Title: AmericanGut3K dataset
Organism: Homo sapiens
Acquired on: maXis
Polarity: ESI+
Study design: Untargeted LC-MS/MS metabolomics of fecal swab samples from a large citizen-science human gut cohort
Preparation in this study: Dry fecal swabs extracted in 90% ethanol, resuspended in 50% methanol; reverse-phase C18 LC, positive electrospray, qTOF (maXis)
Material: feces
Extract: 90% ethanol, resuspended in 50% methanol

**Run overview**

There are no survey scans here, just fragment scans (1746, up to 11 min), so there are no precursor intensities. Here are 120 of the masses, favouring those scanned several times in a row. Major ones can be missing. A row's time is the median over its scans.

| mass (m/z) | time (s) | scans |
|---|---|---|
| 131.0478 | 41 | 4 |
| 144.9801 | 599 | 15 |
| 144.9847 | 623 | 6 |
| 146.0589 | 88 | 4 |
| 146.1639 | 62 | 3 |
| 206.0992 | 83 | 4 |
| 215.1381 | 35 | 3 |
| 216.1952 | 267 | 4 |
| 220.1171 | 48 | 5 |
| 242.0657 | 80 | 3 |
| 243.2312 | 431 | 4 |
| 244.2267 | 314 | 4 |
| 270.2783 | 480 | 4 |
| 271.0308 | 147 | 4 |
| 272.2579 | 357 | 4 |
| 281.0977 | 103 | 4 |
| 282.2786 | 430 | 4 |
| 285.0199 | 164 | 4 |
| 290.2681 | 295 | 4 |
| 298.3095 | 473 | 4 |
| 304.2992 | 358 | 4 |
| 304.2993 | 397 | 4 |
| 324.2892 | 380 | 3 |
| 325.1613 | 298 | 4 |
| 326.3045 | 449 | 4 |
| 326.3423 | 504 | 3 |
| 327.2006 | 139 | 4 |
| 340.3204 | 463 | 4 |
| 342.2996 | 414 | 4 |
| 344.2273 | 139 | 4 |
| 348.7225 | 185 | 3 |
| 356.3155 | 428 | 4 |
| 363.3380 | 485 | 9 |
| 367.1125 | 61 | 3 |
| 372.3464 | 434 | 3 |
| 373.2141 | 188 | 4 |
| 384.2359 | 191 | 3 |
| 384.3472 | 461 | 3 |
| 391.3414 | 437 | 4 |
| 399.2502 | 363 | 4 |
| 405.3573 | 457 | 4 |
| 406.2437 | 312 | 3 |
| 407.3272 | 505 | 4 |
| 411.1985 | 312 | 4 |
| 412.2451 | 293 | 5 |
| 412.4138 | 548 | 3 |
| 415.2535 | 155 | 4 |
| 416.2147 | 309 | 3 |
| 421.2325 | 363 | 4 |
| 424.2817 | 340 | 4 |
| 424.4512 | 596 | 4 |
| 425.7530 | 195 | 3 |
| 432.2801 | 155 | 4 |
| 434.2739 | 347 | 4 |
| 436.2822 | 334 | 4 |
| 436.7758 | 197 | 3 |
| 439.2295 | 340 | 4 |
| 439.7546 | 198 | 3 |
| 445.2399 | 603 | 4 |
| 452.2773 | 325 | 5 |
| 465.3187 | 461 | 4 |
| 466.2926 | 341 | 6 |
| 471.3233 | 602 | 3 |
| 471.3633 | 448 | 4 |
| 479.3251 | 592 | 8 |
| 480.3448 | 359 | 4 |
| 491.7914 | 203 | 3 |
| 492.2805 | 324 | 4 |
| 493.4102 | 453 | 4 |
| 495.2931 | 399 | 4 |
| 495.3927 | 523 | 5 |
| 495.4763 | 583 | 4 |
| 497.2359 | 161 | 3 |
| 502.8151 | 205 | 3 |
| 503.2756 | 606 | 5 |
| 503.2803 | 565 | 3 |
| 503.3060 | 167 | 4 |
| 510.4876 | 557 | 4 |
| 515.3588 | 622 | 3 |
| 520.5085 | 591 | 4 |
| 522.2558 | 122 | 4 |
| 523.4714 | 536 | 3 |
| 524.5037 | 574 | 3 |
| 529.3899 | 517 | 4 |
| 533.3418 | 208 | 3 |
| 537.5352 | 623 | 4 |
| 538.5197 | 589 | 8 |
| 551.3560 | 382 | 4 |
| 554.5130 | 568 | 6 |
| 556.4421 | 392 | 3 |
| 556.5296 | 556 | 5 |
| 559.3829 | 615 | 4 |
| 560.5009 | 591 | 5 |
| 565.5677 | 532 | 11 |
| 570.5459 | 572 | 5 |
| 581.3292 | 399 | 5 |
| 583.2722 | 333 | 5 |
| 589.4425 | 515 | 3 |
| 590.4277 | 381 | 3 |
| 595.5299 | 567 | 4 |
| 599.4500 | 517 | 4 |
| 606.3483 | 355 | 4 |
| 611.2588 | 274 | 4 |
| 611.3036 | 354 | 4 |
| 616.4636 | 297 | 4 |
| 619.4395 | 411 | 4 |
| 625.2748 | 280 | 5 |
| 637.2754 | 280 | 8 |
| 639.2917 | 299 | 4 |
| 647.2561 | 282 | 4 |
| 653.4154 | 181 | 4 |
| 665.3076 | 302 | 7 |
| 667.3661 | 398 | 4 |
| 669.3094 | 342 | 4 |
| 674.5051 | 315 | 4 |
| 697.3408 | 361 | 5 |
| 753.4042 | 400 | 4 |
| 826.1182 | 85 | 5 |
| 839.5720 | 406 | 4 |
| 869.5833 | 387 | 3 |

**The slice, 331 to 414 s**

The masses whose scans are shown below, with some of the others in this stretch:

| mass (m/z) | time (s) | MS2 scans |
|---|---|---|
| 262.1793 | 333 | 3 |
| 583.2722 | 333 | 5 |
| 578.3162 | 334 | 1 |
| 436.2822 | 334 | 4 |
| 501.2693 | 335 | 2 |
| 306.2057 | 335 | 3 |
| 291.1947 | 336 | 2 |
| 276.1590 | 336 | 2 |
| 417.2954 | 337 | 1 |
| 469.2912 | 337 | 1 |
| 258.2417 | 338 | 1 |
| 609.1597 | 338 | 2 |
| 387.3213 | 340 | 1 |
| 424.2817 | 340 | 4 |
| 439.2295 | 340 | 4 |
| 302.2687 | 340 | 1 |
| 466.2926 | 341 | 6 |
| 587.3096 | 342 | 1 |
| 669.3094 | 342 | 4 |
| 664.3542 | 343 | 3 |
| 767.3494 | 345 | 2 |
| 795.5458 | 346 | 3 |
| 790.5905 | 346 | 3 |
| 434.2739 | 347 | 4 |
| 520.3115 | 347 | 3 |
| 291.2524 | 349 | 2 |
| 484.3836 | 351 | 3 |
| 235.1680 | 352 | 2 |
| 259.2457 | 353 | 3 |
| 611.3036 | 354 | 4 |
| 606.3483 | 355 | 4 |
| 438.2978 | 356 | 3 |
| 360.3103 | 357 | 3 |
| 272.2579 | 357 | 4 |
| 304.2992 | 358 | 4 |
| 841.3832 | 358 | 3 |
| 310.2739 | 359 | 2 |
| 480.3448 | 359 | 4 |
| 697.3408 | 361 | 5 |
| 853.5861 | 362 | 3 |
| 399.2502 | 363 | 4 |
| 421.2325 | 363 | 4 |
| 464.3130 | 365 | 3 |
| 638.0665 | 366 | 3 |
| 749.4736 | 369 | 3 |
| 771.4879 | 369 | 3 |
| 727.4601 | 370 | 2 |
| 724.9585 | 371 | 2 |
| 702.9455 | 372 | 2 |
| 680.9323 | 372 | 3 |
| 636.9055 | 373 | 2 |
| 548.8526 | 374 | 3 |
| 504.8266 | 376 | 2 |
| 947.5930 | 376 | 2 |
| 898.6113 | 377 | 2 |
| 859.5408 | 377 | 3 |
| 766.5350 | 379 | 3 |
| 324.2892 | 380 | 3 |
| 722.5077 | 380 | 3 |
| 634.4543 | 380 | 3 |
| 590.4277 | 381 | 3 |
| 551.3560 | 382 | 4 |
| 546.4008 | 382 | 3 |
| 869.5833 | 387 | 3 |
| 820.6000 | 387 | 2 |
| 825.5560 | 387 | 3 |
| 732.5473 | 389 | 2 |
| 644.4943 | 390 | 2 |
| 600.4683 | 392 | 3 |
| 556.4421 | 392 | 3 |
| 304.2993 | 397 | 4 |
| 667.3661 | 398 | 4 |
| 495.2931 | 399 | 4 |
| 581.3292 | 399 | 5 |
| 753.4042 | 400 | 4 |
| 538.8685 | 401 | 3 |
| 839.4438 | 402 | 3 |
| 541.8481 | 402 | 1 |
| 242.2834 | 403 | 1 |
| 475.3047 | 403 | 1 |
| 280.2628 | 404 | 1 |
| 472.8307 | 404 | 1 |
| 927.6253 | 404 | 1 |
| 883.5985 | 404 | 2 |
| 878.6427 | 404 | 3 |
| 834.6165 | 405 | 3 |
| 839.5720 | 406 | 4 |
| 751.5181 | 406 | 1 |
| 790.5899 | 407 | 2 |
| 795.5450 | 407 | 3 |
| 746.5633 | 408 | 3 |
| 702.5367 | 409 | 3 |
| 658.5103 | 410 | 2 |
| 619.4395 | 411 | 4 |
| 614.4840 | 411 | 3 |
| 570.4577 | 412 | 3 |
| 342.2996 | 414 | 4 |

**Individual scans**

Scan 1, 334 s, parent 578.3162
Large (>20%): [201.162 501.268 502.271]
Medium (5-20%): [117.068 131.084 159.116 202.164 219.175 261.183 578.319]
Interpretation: Ion formula probably C27H48NO12+. This scan alone may not settle the call. Confidence 0.79.
Peak formulas, by exact mass:
131.084 C10H11+
159.116 C12H15+
201.162 C15H21+
261.183 C17H25O2+
502.271 C25H42O10+•
578.319 C27H48NO12+ precursor

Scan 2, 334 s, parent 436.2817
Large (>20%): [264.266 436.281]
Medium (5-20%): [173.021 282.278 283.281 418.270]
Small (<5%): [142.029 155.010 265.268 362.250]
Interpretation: A weak lead: LPE O-16:2, C21H42NO6P, [M+H]+. Confidence 0.65.
Peak formulas, by exact mass:
155.010 C3H8O5P+
264.266 C18H34N+ (C3H9O6P lost)
282.278 C18H36NO+ (C3H7O5P lost)
418.270 C21H41NO5P+ (H2O lost)
436.281 C21H43NO6P+ precursor

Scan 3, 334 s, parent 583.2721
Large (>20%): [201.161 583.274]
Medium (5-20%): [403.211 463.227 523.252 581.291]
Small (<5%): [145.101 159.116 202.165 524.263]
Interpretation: Fragments with one fitting formula: 159.116 C12H15+.

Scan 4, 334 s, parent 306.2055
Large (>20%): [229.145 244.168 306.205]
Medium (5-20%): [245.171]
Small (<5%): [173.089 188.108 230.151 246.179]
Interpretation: Likely formula C18H27NO3 ([M+H]+, ion C18H28NO3+). Confidence 0.81.
Peak formulas, by exact mass:
229.145 C15H19NO+•
244.168 C16H22NO+ (C2H6O2 lost)
306.205 C18H28NO3+ precursor

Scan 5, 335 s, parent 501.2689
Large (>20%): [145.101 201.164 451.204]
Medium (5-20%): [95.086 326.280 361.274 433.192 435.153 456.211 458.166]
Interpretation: Ion formula probably C25H41O10+. This scan alone may not settle the call.

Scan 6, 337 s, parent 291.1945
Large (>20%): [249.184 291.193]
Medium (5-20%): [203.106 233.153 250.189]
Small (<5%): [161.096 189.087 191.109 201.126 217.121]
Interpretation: Composition C18H27O3+; not identified further. This scan alone may not settle the call. Confidence 0.98.
Ranked candidates for C18H26O3 [M+H]+:
Octinoxate, CCCCC(CC)COC(=O)C=Cc1ccc(OC)cc1, p=0.23
COc1cc(C)c(OC(C)=O)c2c1C(C)CCC2C(C)C, p=0.03
something else, p=0.74
Peak formulas, by exact mass:
217.121 C14H17O2+ (C4H10O lost)
249.184 C16H25O2+ (C2H2O lost)
291.193 C18H27O3+ precursor

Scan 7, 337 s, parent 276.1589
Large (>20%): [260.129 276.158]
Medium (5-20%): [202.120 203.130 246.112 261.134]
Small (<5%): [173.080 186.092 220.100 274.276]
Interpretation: Ion formula probably C16H22NO3+. This scan alone may not settle the call.

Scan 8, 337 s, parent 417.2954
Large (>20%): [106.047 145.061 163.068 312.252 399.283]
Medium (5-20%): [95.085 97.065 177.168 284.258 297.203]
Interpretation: Ion formula probably C21H41N2O6+. Confidence 0.82.
Peak formulas, by exact mass:
95.085 C7H11+
297.203 C17H29O4+ (C4H12N2O2 lost)
312.252 C18H34NO3+ (C3H7NO3 lost)
399.283 C21H39N2O5+ (H2O lost)

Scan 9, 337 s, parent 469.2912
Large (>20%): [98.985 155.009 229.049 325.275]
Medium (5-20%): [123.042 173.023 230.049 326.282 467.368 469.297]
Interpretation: Composition C22H46O8P+; not identified further. This scan alone may not settle the call.

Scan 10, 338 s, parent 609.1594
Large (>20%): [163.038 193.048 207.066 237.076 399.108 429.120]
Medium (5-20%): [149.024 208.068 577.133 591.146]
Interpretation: Composition C31H29O13+; not identified further. This scan alone may not settle the call.

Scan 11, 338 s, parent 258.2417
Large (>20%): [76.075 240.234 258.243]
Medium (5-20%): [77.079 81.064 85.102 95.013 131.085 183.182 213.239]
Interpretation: Fragments with one fitting formula: 76.075 C3H10NO+. Candidate ion formulas, none certain: C15H32NO2+ 0.79. The first would be C15H31NO2 as [M+H]+.

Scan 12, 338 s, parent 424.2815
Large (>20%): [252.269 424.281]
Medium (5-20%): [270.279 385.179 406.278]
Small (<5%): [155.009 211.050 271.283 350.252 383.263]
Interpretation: Ion formula probably C20H43NO6P+.

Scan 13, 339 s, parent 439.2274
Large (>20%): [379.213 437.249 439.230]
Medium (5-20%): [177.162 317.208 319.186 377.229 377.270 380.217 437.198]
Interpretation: No annotation.

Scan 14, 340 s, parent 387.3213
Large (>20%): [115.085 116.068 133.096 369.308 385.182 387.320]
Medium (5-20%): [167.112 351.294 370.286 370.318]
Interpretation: Tentatively 3-hydroxyhexadecanoyl ornithine, CCCCCCCCCCCCCC(O)CC(=O)NC(CCCN)C(=O)O or a related isomer (C21H42N2O4, [M+H]+). Confidence 0.57.
Peak formulas, by exact mass:
115.085 C5H11N2O+
133.096 C5H13N2O2+
369.308 C21H41N2O3+ (H2O lost)
387.320 C21H43N2O4+ precursor

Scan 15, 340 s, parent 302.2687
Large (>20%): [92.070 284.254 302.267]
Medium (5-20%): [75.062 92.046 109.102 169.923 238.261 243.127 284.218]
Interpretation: Likely formula C17H35NO3 ([M+H]+, ion C17H36NO3+). Confidence 0.70.
Ranked candidates for C17H35NO3 [M+H]+:
N-(2,3-dihydroxypropyl)tetradecanamide, CCCCCCCCCCCCCC(=O)NCC(O)CO, p=0.16
something else, p=0.84
Peak formulas, by exact mass:
92.070 C3H10NO2+
302.267 C17H36NO3+ precursor

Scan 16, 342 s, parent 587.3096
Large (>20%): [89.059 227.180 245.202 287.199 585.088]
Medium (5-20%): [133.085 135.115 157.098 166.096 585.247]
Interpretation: Fragments with one fitting formula: 166.096 C8H12N3O+, 133.085 C6H13O3+, 89.059 C4H9O2+. Commonly read as 133.085 (polyethylene glycol unit), 89.059 (polyethylene glycol unit), though other structures fit.

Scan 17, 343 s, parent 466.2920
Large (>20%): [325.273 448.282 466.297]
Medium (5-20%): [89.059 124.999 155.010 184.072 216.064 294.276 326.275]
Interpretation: Composition C22H45NO7P+; not identified further. This scan alone may not settle the call.

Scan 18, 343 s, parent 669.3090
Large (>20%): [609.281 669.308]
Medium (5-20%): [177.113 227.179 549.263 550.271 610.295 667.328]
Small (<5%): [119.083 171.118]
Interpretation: Ion formula probably C31H50NaO14+.

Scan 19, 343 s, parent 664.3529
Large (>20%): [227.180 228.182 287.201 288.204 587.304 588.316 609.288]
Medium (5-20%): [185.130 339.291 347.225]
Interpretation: Ion formula probably C31H54NO14+. Another ion of the same compound would help confirm this.

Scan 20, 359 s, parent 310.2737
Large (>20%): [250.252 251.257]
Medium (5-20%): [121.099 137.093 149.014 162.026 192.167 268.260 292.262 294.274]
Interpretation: Composition C19H36NO2+; not identified further.

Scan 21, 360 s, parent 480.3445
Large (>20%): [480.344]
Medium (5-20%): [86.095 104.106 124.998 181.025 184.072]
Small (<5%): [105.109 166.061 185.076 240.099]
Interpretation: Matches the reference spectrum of LPC O-16:1: C24H50NO6P, ion [M+H]+.
Peak formulas, by exact mass:
86.095 C5H12N+
104.106 C5H14NO+
124.998 C2H6O4P+
166.061 C5H13NO3P+
181.025 C5H10O5P+
184.072 C5H15NO4P+
480.344 C24H51NO6P+ precursor

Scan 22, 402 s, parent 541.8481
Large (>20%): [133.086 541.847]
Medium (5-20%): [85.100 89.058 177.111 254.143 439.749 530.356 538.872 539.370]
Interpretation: Not annotated.

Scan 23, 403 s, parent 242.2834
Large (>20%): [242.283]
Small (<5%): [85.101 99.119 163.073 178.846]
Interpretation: Composition C16H36N+; not identified further.

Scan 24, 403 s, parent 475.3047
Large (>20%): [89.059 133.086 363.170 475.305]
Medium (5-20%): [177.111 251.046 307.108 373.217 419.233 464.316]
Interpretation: Fragments with one fitting formula: 89.059 C4H9O2+. Commonly read as 89.059 (polyethylene glycol unit), though other structures fit.

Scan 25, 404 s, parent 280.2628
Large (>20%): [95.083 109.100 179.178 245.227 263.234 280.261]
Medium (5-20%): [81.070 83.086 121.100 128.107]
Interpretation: A weak lead: FA 18:2 amide, C18H33NO, [M+H]+. Confidence 0.58.
Peak formulas, by exact mass:
81.070 C6H9+ (C12H25NO lost)
83.086 C6H11+ (C12H23NO lost)
109.100 C8H13+ (C10H21NO lost)
121.100 C9H13+ (C9H21NO lost)
128.107 C7H14NO+ (C11H20 lost)
179.178 C13H23+ (C5H11NO lost)
263.234 C18H31O+ (NH3 lost)
280.261 C18H34NO+ precursor

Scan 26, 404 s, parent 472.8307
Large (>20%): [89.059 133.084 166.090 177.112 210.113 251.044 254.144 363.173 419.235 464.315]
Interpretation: Fragments with one fitting formula: 89.059 C4H9O2+. Commonly read as 89.059 (polyethylene glycol unit), though other structures fit.

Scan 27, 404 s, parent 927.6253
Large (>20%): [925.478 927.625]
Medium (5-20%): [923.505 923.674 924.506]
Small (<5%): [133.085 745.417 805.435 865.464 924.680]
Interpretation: Fragments with one fitting formula: 133.085 C6H13O3+.

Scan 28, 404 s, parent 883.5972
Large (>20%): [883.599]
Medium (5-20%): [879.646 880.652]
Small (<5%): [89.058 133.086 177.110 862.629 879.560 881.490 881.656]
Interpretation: Fragments with one fitting formula: 89.058 C4H9O2+. Commonly read as 89.058 (polyethylene glycol unit), though other structures fit.

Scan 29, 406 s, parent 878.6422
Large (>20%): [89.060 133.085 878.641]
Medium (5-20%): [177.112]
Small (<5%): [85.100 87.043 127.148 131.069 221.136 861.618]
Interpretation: Fragments with one fitting formula: 133.085 C6H13O3+, 87.043 C4H7O2+, 85.100 C6H13+. Commonly read as 133.085 (polyethylene glycol unit), though other structures fit.

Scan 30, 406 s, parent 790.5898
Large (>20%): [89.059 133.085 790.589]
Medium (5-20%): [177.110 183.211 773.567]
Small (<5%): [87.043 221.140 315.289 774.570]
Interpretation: Fragments with one fitting formula: 133.085 C6H13O3+, 89.059 C4H9O2+, 87.043 C4H7O2+. Commonly read as 133.085 (polyethylene glycol unit), 89.059 (polyethylene glycol unit), though other structures fit.

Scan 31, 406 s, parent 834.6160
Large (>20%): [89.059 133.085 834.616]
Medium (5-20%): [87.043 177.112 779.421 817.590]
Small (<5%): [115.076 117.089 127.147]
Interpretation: Fragments with one fitting formula: 133.085 C6H13O3+, 127.147 C9H19+, 89.059 C4H9O2+, 87.043 C4H7O2+. Commonly read as 133.085 (polyethylene glycol unit), 89.059 (polyethylene glycol unit), though other structures fit.

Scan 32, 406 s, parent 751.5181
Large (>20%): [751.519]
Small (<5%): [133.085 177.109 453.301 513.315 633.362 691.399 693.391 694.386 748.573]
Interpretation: Fragments with one fitting formula: 133.085 C6H13O3+. Commonly read as 133.085 (polyethylene glycol unit), though other structures fit.

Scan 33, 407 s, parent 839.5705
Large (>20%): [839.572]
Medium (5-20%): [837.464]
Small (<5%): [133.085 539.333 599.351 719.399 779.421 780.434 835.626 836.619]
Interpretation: Fragments with one fitting formula: 133.085 C6H13O3+. Commonly read as 133.085 (polyethylene glycol unit), though other structures fit.

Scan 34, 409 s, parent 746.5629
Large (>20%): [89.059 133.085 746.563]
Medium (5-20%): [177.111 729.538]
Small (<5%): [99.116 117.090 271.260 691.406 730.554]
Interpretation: Fragments with one fitting formula: 133.085 C6H13O3+, 117.090 C6H13O2+, 99.116 C7H15+, 89.059 C4H9O2+. Commonly read as 133.085 (polyethylene glycol unit), 89.059 (polyethylene glycol unit), though other structures fit.

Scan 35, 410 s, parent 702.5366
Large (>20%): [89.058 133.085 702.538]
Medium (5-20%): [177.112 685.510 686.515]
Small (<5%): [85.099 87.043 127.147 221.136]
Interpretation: Fragments with one fitting formula: 133.085 C6H13O3+, 127.147 C9H19+, 89.058 C4H9O2+, 87.043 C4H7O2+. Commonly read as 133.085 (polyethylene glycol unit), 89.058 (polyethylene glycol unit), though other structures fit.

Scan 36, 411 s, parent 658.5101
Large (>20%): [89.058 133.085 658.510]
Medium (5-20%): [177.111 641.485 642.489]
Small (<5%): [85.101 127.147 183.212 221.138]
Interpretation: Fragments with one fitting formula: 133.085 C6H13O3+, 127.147 C9H19+, 89.058 C4H9O2+, 85.101 C6H13+. Commonly read as 133.085 (polyethylene glycol unit), 89.058 (polyethylene glycol unit), though other structures fit.

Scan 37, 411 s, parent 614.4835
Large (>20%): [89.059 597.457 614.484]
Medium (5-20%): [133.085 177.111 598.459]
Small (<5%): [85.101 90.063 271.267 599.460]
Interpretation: Fragments with one fitting formula: 133.085 C6H13O3+, 89.059 C4H9O2+, 85.101 C6H13+. Commonly read as 133.085 (polyethylene glycol unit), 89.059 (polyethylene glycol unit), though other structures fit.

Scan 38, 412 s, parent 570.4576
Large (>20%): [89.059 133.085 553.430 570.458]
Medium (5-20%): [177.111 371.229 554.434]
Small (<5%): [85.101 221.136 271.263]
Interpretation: Fragments with one fitting formula: 133.085 C6H13O3+, 89.059 C4H9O2+, 85.101 C6H13+. Commonly read as 133.085 (polyethylene glycol unit), 89.059 (polyethylene glycol unit), though other structures fit.

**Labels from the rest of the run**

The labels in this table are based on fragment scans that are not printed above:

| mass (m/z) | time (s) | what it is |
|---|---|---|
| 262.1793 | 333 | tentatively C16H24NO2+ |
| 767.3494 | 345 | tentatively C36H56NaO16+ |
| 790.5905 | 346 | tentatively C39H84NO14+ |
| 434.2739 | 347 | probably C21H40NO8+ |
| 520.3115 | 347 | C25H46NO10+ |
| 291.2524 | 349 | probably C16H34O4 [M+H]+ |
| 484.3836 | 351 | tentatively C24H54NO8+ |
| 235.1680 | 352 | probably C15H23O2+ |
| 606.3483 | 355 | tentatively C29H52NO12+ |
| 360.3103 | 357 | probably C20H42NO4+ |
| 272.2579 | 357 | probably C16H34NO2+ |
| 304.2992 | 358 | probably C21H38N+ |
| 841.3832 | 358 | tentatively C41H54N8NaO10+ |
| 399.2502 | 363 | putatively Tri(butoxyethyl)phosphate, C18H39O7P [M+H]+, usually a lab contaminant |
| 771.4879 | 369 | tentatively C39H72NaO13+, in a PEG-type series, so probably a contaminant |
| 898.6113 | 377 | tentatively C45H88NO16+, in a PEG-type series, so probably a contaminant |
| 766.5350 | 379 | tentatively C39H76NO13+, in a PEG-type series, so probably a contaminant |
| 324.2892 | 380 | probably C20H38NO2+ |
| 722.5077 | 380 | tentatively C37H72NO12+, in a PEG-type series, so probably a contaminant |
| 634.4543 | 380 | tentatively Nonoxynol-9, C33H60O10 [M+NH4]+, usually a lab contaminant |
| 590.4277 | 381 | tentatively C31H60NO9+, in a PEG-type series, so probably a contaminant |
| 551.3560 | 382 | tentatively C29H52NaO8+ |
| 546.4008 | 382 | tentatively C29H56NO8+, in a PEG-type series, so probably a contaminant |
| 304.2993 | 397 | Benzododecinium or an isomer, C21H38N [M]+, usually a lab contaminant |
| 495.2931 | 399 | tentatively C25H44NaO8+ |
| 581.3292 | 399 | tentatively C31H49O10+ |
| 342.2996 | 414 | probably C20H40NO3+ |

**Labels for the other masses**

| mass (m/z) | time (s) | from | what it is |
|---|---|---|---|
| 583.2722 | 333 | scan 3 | unlabelled |
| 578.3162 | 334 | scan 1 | tentatively C27H48NO12+ |
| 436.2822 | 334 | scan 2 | tentatively LPE O-16:2, C21H42NO6P [M+H]+ |
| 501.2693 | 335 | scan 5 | tentatively C25H41O10+ |
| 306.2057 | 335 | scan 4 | probably C18H27NO3 [M+H]+ |
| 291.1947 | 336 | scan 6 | probably C18H27O3+ |
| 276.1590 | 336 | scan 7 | tentatively C16H22NO3+ |
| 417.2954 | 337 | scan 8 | tentatively C21H41N2O6+ |
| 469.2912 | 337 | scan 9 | probably C22H46O8P+ |
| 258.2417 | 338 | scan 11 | unlabelled |
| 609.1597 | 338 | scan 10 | probably C31H29O13+ |
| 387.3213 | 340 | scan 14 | tentatively 3-hydroxyhexadecanoyl ornithine or an isomer, C21H42N2O4 [M+H]+ |
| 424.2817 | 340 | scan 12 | tentatively C20H43NO6P+ |
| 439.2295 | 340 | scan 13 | unlabelled |
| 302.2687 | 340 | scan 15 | probably C17H35NO3 [M+H]+ |
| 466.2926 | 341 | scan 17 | probably C22H45NO7P+ |
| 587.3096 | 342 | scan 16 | unlabelled |
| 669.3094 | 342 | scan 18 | tentatively C31H50NaO14+ |
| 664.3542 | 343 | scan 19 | tentatively C31H54NO14+ |
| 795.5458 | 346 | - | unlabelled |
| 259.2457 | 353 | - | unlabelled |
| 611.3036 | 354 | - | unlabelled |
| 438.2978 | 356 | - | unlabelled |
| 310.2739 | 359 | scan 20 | probably C19H36NO2+ |
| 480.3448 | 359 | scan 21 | putatively LPC O-16:1, C24H50NO6P [M+H]+ |
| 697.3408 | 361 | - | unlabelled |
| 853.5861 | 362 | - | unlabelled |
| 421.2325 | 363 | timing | probably [M+Na]+ of the molecule that gives 399.2502 (putatively Tri(butoxyethyl)phosphate), usually a lab contaminant |
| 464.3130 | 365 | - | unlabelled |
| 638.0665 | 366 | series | likely an ethoxylated polymer, one of a series 44.026 Da apart in neutral mass |
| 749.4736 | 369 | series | likely an ethoxylated polymer, one of a series 44.026 Da apart in neutral mass |
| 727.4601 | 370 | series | likely an ethoxylated polymer, one of a series 44.026 Da apart in neutral mass |
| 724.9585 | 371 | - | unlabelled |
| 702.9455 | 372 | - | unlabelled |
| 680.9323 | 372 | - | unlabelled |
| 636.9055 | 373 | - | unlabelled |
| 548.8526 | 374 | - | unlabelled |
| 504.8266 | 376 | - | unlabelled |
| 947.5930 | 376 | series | likely an ethoxylated polymer, one of a series 44.026 Da apart in neutral mass |
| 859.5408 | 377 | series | likely an ethoxylated polymer, one of a series 44.026 Da apart in neutral mass |
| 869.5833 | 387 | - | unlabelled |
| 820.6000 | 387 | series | likely an ethoxylated polymer, one of a series 44.026 Da apart in neutral mass |
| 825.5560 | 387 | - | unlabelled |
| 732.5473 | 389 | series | likely an ethoxylated polymer, one of a series 44.026 Da apart in neutral mass |
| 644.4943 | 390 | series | likely an ethoxylated polymer, one of a series 44.026 Da apart in neutral mass |
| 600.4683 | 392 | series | likely an ethoxylated polymer, one of a series 44.026 Da apart in neutral mass |
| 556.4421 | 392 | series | likely an ethoxylated polymer, one of a series 44.026 Da apart in neutral mass |
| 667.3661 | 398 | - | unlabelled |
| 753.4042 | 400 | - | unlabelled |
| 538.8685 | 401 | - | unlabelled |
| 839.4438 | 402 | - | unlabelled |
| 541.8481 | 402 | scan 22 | unlabelled |
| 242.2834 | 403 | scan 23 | probably C16H36N+ |
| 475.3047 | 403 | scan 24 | unlabelled |
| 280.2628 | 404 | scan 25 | tentatively FA 18:2 amide, C18H33NO [M+H]+ |
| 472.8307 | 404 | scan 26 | unlabelled |
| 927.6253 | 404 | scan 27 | unlabelled |
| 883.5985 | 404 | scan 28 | unlabelled |
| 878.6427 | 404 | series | likely an ethoxylated polymer, one of a series 44.026 Da apart in neutral mass |
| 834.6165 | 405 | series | likely an ethoxylated polymer, one of a series 44.026 Da apart in neutral mass |
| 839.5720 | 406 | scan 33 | unlabelled |
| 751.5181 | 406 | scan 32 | unlabelled |
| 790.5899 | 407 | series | likely an ethoxylated polymer, one of a series 44.026 Da apart in neutral mass |
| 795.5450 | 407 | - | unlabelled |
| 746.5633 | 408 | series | likely an ethoxylated polymer, one of a series 44.026 Da apart in neutral mass |
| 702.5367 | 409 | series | likely an ethoxylated polymer, one of a series 44.026 Da apart in neutral mass |
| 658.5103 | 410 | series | likely an ethoxylated polymer, one of a series 44.026 Da apart in neutral mass |
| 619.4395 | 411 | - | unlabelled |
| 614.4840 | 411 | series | likely an ethoxylated polymer, one of a series 44.026 Da apart in neutral mass |
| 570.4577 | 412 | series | likely an ethoxylated polymer, one of a series 44.026 Da apart in neutral mass |

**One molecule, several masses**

- At 363 s, 2 masses probably come from one molecule, putatively Tri(butoxyethyl)phosphate (C18H39O7P), usually a lab contaminant: 399.2502 [M+H]+ and 421.2325 [M+Na]+.